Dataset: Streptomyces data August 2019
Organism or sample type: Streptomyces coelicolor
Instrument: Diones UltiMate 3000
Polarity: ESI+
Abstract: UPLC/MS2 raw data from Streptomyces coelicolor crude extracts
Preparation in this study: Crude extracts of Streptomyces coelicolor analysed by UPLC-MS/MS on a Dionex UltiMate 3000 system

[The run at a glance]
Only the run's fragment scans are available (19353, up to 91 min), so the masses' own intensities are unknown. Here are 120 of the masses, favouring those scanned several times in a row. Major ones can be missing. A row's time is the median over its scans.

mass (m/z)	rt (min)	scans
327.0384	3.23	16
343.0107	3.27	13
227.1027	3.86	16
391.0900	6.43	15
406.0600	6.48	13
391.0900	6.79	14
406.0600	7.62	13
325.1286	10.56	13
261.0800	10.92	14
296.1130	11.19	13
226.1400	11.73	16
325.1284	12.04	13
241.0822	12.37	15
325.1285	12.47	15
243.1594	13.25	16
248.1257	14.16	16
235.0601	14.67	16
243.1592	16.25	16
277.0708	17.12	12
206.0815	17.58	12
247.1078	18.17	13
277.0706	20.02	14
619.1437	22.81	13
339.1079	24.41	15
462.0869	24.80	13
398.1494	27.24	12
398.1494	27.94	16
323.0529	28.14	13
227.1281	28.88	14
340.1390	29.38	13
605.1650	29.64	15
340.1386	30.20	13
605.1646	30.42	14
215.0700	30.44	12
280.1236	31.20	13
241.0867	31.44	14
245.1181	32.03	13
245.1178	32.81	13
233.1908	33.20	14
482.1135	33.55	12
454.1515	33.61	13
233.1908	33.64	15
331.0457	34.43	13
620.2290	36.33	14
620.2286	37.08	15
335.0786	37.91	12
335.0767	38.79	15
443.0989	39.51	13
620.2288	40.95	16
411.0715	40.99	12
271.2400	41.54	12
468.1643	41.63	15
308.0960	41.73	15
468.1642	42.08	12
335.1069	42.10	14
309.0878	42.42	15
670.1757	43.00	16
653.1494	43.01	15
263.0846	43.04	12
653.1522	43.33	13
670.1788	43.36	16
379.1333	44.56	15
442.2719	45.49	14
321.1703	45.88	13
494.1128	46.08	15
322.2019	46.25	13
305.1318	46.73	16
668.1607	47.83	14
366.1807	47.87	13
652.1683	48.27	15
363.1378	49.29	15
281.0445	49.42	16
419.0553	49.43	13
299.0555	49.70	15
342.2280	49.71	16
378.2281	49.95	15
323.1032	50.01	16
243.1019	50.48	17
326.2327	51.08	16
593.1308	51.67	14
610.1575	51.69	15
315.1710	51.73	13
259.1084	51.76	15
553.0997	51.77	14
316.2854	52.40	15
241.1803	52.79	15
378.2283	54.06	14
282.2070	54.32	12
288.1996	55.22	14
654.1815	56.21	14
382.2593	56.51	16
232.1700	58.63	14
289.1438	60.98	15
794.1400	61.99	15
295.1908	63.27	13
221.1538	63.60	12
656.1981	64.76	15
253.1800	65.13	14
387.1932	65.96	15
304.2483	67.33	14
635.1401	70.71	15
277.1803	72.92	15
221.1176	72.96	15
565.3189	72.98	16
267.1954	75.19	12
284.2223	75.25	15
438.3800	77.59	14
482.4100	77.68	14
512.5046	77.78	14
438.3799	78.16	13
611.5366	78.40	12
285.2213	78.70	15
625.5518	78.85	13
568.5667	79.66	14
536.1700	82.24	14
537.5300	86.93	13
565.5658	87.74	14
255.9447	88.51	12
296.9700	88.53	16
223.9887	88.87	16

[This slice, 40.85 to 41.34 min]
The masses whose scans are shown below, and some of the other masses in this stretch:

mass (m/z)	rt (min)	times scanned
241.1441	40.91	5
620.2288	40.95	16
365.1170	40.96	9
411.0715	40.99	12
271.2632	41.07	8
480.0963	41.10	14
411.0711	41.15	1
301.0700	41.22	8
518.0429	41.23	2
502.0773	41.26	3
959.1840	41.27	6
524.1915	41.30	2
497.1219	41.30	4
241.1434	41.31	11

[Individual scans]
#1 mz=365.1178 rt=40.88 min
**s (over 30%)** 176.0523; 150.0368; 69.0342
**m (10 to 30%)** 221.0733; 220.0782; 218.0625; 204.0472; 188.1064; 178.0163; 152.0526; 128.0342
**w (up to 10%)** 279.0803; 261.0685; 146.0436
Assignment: Ion formula probably C17H21N2O5S+.
Annotated peaks: 279.0803: C13H15N2O3S+ | 221.0733: C11H13N2OS+ | 220.0782: C12H14NOS+ | 218.0625: C12H12NOS+ | 204.0472: C11H10NOS+ | 188.1064: C12H14NO+ | 178.0163: C5H8NO4S+ | 176.0523: C10H10NS+ | 152.0526: C8H10NS+ | 150.0368: C8H8NS+ | 146.0436: C5H8NO4+ | 128.0342: C5H6NO3+ | 69.0342: C4H5O+

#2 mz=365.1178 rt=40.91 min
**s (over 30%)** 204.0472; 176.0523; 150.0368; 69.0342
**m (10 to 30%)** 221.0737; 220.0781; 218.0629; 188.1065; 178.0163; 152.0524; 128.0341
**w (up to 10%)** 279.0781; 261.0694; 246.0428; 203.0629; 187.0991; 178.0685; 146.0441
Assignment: Ion formula probably C17H21N2O5S+.
Annotated peaks: 279.0781: C13H15N2O3S+ | 221.0737: C11H13N2OS+ | 220.0781: C12H14NOS+ | 218.0629: C12H12NOS+ | 204.0472: C11H10NOS+ | 188.1065: C12H14NO+ | 178.0163: C5H8NO4S+ | 176.0523: C10H10NS+ | 152.0524: C8H10NS+ | 150.0368: C8H8NS+ | 146.0441: C5H8NO4+ | 128.0341: C5H6NO3+ | 69.0342: C4H5O+

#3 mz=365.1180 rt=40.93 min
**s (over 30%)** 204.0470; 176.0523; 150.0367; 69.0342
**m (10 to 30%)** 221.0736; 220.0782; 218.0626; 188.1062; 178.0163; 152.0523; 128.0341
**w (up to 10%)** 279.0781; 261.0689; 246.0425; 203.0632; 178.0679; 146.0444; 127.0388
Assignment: Ion formula probably C17H21N2O5S+.
Annotated peaks: 279.0781: C13H15N2O3S+ | 221.0736: C11H13N2OS+ | 220.0782: C12H14NOS+ | 218.0626: C12H12NOS+ | 204.0470: C11H10NOS+ | 188.1062: C12H14NO+ | 178.0163: C5H8NO4S+ | 176.0523: C10H10NS+ | 152.0523: C8H10NS+ | 150.0367: C8H8NS+ | 146.0444: C5H8NO4+ | 128.0341: C5H6NO3+ | 69.0342: C4H5O+

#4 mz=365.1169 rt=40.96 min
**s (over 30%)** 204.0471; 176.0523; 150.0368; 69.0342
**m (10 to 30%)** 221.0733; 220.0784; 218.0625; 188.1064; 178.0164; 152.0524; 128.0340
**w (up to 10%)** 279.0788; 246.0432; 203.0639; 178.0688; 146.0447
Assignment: Ion formula probably C17H21N2O5S+.
Annotated peaks: 279.0788: C13H15N2O3S+ | 221.0733: C11H13N2OS+ | 220.0784: C12H14NOS+ | 218.0625: C12H12NOS+ | 204.0471: C11H10NOS+ | 188.1064: C12H14NO+ | 178.0164: C5H8NO4S+ | 176.0523: C10H10NS+ | 152.0524: C8H10NS+ | 150.0368: C8H8NS+ | 146.0447: C5H8NO4+ | 128.0340: C5H6NO3+ | 69.0342: C4H5O+

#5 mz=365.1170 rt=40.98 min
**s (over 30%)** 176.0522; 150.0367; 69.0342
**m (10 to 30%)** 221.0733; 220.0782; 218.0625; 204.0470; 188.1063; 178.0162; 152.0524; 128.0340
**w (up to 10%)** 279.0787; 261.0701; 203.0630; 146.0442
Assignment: Ion formula probably C17H21N2O5S+.
Annotated peaks: 279.0787: C13H15N2O3S+ | 221.0733: C11H13N2OS+ | 220.0782: C12H14NOS+ | 218.0625: C12H12NOS+ | 204.0470: C11H10NOS+ | 188.1063: C12H14NO+ | 178.0162: C5H8NO4S+ | 176.0522: C10H10NS+ | 152.0524: C8H10NS+ | 150.0367: C8H8NS+ | 146.0442: C5H8NO4+ | 128.0340: C5H6NO3+ | 69.0342: C4H5O+

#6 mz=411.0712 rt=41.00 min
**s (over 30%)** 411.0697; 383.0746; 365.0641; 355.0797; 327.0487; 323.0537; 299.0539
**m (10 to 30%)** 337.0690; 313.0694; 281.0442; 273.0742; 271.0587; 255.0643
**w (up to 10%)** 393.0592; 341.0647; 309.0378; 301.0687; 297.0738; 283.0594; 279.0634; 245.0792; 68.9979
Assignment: The ion is C21H15O9+.
Annotated peaks: 411.0697: C21H15O9+ (precursor) | 393.0592: C21H13O8+ | 383.0746: C20H15O8+ | 365.0641: C20H13O7+ | 355.0797: C19H15O7+ | 341.0647: C18H13O7+ | 337.0690: C19H13O6+ | 327.0487: C17H11O7+ | 323.0537: C18H11O6+ | 313.0694: C17H13O6+ | 309.0378: C17H9O6+ | 299.0539: C16H11O6+ | 297.0738: C17H13O5+ | 283.0594: C16H11O5+ | 281.0442: C16H9O5+ | 279.0634: C17H11O4+ | 271.0587: C15H11O5+ | 255.0643: C15H11O4+ | 68.9979: C3HO2+

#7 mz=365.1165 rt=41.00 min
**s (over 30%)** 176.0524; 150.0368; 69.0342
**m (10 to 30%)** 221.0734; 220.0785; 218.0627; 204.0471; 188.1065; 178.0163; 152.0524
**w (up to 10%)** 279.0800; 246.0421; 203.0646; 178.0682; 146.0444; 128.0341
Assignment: Ion formula probably C17H21N2O5S+.
Annotated peaks: 279.0800: C13H15N2O3S+ | 221.0734: C11H13N2OS+ | 220.0785: C12H14NOS+ | 218.0627: C12H12NOS+ | 204.0471: C11H10NOS+ | 188.1065: C12H14NO+ | 178.0163: C5H8NO4S+ | 176.0524: C10H10NS+ | 152.0524: C8H10NS+ | 150.0368: C8H8NS+ | 146.0444: C5H8NO4+ | 128.0341: C5H6NO3+ | 69.0342: C4H5O+

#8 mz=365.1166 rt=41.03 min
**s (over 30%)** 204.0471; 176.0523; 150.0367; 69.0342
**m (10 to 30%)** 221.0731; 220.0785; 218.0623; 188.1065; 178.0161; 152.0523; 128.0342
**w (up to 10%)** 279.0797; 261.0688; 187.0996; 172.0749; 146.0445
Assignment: Ion formula probably C17H21N2O5S+.
Annotated peaks: 279.0797: C13H15N2O3S+ | 221.0731: C11H13N2OS+ | 220.0785: C12H14NOS+ | 218.0623: C12H12NOS+ | 204.0471: C11H10NOS+ | 188.1065: C12H14NO+ | 178.0161: C5H8NO4S+ | 176.0523: C10H10NS+ | 152.0523: C8H10NS+ | 150.0367: C8H8NS+ | 146.0445: C5H8NO4+ | 128.0342: C5H6NO3+ | 69.0342: C4H5O+

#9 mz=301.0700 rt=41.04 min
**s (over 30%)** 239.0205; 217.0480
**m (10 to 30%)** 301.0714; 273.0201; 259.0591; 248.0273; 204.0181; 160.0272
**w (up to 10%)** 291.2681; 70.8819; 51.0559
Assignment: Precursor loses C2H2O to 259.0591. Tentative formulas, best first: C10H14N4O5P+, score 0.33.

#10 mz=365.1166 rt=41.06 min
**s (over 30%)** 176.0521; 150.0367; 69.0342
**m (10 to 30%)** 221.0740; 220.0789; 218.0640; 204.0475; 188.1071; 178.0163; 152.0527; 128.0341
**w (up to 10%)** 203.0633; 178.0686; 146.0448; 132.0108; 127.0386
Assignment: Ion formula probably C17H21N2O5S+.
Annotated peaks: 221.0740: C11H13N2OS+ | 220.0789: C12H14NOS+ | 218.0640: C12H12NOS+ | 204.0475: C11H10NOS+ | 188.1071: C12H14NO+ | 178.0163: C5H8NO4S+ | 176.0521: C10H10NS+ | 152.0527: C8H10NS+ | 150.0367: C8H8NS+ | 146.0448: C5H8NO4+ | 128.0341: C5H6NO3+ | 69.0342: C4H5O+

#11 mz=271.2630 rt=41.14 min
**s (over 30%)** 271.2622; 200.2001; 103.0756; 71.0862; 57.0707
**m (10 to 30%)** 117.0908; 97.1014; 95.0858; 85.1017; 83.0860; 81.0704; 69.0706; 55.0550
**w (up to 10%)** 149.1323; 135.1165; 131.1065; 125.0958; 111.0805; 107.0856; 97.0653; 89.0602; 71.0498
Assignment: Likely formula C17H34O2 ([M+H]+, ion C17H35O2+). Likely class: Fatty Acyls.
Annotated peaks: 271.2622: C17H35O2+ (precursor) | 149.1323: C11H17+ | 135.1165: C10H15+ | 131.1065: C7H15O2+ | 125.0958: C8H13O+ | 117.0908: C6H13O2+ | 111.0805: C7H11O+ | 107.0856: C8H11+ | 103.0756: C5H11O2+ | 97.1014: C7H13+ | 97.0653: C6H9O+ | 95.0858: C7H11+ | 85.1017: C6H13+ | 83.0860: C6H11+ | 81.0704: C6H9+ | 71.0862: C5H11+ | 71.0498: C4H7O+ | 69.0706: C5H9+ | 57.0707: C4H9+ | 55.0550: C4H7+
Structure candidates for C17H34O2 [M+H]+, most likely first: Methyl hexadecanoate, CCCCCCCCCCCCCCCC(=O)OC (0.37) | not listed (0.63)

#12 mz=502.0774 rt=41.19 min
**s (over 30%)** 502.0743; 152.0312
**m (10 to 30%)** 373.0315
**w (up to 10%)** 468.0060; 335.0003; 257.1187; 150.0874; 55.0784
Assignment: Likely formula C21H21NO10S ([M+Na]+, ion C21H21NNaO10S+). Another ion of the same compound would help confirm this.
Annotated peaks: 502.0743: C21H21NNaO10S+ (precursor) | 152.0312: C5H7NNaO3+

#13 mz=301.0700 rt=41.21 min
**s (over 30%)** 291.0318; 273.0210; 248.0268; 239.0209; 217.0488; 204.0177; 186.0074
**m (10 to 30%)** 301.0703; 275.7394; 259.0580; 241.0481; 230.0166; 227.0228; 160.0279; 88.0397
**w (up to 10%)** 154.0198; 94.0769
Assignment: Precursor loses C2H2O to 259.0580, C2H4O2 to 241.0481. Low-mass fragments fit 88.0397 C3H6NO2+.

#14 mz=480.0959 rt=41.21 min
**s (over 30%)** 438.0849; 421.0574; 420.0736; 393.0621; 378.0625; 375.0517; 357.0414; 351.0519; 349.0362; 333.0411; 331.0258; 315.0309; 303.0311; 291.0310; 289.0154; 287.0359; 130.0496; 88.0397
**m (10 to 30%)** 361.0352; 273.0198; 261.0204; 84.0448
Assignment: Likely formula C21H21NO10S ([M+H]+, ion C21H22NO10S+).
Annotated peaks: 438.0849: C19H20NO9S+ | 421.0574: C19H17O9S+ | 420.0736: C19H18NO8S+ | 378.0625: C17H16NO7S+ | 375.0517: C18H15O7S+ | 357.0414: C18H13O6S+ | 351.0519: C16H15O7S+ | 349.0362: C16H13O7S+ | 333.0411: C16H13O6S+ | 331.0258: C16H11O6S+ | 315.0309: C16H11O5S+ | 303.0311: C15H11O5S+ | 291.0310: C14H11O5S+ | 289.0154: C14H9O5S+ | 287.0359: C15H11O4S+ | 273.0198: C14H9O4S+ | 261.0204: C13H9O4S+ | 130.0496: C5H8NO3+ | 88.0397: C3H6NO2+ | 84.0448: C4H6NO+

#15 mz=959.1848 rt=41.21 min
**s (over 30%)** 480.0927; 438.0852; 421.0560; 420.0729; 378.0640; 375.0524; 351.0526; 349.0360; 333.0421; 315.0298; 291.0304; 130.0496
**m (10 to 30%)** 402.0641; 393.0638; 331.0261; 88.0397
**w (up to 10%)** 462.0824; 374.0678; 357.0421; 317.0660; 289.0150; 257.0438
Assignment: Comes out with scan 12, and the two masses fit one molecule, C21H21NO10S, as [M+Na]+ there and [2M+H]+ here. The ion is then C42H43N2O20S2+.
Annotated peaks: 130.0496: C5H8NO3+ | 88.0397: C3H6NO2+

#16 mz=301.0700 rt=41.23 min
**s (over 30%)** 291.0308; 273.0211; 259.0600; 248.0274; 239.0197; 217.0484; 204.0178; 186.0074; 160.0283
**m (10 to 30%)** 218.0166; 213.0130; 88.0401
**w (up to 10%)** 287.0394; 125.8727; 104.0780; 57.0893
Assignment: Precursor loses C2H2O to 259.0600. Low-mass fragments fit 88.0401 C3H6NO2+.

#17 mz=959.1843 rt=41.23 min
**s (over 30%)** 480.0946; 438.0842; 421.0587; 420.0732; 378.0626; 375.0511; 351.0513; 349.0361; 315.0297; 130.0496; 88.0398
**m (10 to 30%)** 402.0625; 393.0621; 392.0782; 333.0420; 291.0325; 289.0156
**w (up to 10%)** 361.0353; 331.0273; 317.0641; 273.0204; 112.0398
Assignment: Appears at about the same time as scan 12, and the two masses fit one molecule, C21H21NO10S, as [M+Na]+ there and [2M+H]+ here. So this ion is probably C42H43N2O20S2+.
Annotated peaks: 130.0496: C5H8NO3+ | 112.0398: C5H6NO2+ | 88.0398: C3H6NO2+

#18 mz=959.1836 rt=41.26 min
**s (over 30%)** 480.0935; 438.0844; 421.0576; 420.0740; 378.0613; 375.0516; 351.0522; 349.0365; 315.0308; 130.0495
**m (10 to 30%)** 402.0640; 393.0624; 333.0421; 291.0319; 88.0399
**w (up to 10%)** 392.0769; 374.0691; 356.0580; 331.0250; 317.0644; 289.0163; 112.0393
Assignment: Appears at about the same time as scan 12, and the two masses fit one molecule, C21H21NO10S, as [M+Na]+ there and [2M+H]+ here. So this ion is probably C42H43N2O20S2+.
Annotated peaks: 356.0580: C18H14NO5S+ | 130.0495: C5H8NO3+ | 112.0393: C5H6NO2+ | 88.0399: C3H6NO2+

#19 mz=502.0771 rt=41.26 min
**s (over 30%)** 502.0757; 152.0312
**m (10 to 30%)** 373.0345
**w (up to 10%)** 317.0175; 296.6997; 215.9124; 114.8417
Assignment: Precursor loses C5H7NO3 to 373.0345. Tentative formulas, best first: C26H16NO10+, score 0.24.

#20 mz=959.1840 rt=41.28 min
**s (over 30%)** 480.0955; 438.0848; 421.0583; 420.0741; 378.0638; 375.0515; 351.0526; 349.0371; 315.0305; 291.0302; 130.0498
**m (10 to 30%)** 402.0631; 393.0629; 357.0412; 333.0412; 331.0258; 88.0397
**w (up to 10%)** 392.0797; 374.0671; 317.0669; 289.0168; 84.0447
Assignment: Comes out with scan 12, and the two masses fit one molecule, C21H21NO10S, as [M+Na]+ there and [2M+H]+ here. The ion is then C42H43N2O20S2+.
Annotated peaks: 420.0741: C19H18NO8S+ | 378.0638: C17H16NO7S+ | 130.0498: C5H8NO3+ | 88.0397: C3H6NO2+ | 84.0447: C4H6NO+

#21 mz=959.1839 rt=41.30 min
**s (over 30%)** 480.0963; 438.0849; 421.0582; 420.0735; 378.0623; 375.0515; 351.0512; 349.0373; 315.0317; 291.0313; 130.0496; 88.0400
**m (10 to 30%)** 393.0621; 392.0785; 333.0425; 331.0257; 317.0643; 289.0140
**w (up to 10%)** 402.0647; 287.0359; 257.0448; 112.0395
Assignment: Comes out with scan 12, and together they fit one molecule, C21H21NO10S, as [M+Na]+ there and [2M+H]+ here. So this ion is probably C42H43N2O20S2+.
Annotated peaks: 130.0496: C5H8NO3+ | 112.0395: C5H6NO2+ | 88.0400: C3H6NO2+

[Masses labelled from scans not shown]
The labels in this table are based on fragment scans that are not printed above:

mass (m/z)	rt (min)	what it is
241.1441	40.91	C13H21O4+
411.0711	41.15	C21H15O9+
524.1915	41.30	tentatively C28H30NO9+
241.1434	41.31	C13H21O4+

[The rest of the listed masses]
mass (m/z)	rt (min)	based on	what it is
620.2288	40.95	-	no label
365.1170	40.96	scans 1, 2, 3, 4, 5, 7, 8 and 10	tentatively C17H21N2O5S+
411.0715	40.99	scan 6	C21H15O9+
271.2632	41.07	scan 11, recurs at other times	probably C17H34O2 [M+H]+ (perhaps background, or a peak's tail)
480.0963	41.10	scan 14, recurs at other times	probably C21H21NO10S [M+H]+ (perhaps background, or a peak's tail)
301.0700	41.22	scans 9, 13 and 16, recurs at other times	no label (perhaps background, or a peak's tail)
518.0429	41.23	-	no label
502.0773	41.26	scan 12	probably C21H21NO10S [M+Na]+
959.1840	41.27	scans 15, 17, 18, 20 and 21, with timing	probably [2M+H]+ of the molecule that gives 502.0773 (C21H21NO10S)
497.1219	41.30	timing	probably [M+NH4]+ of the molecule that gives 502.0773 (C21H21NO10S)

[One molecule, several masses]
- At 41.26 min, 3 masses probably come from one molecule, C21H21NO10S: 502.0773 [M+Na]+, 497.1219 [M+NH4]+ and 959.1840 [2M+H]+.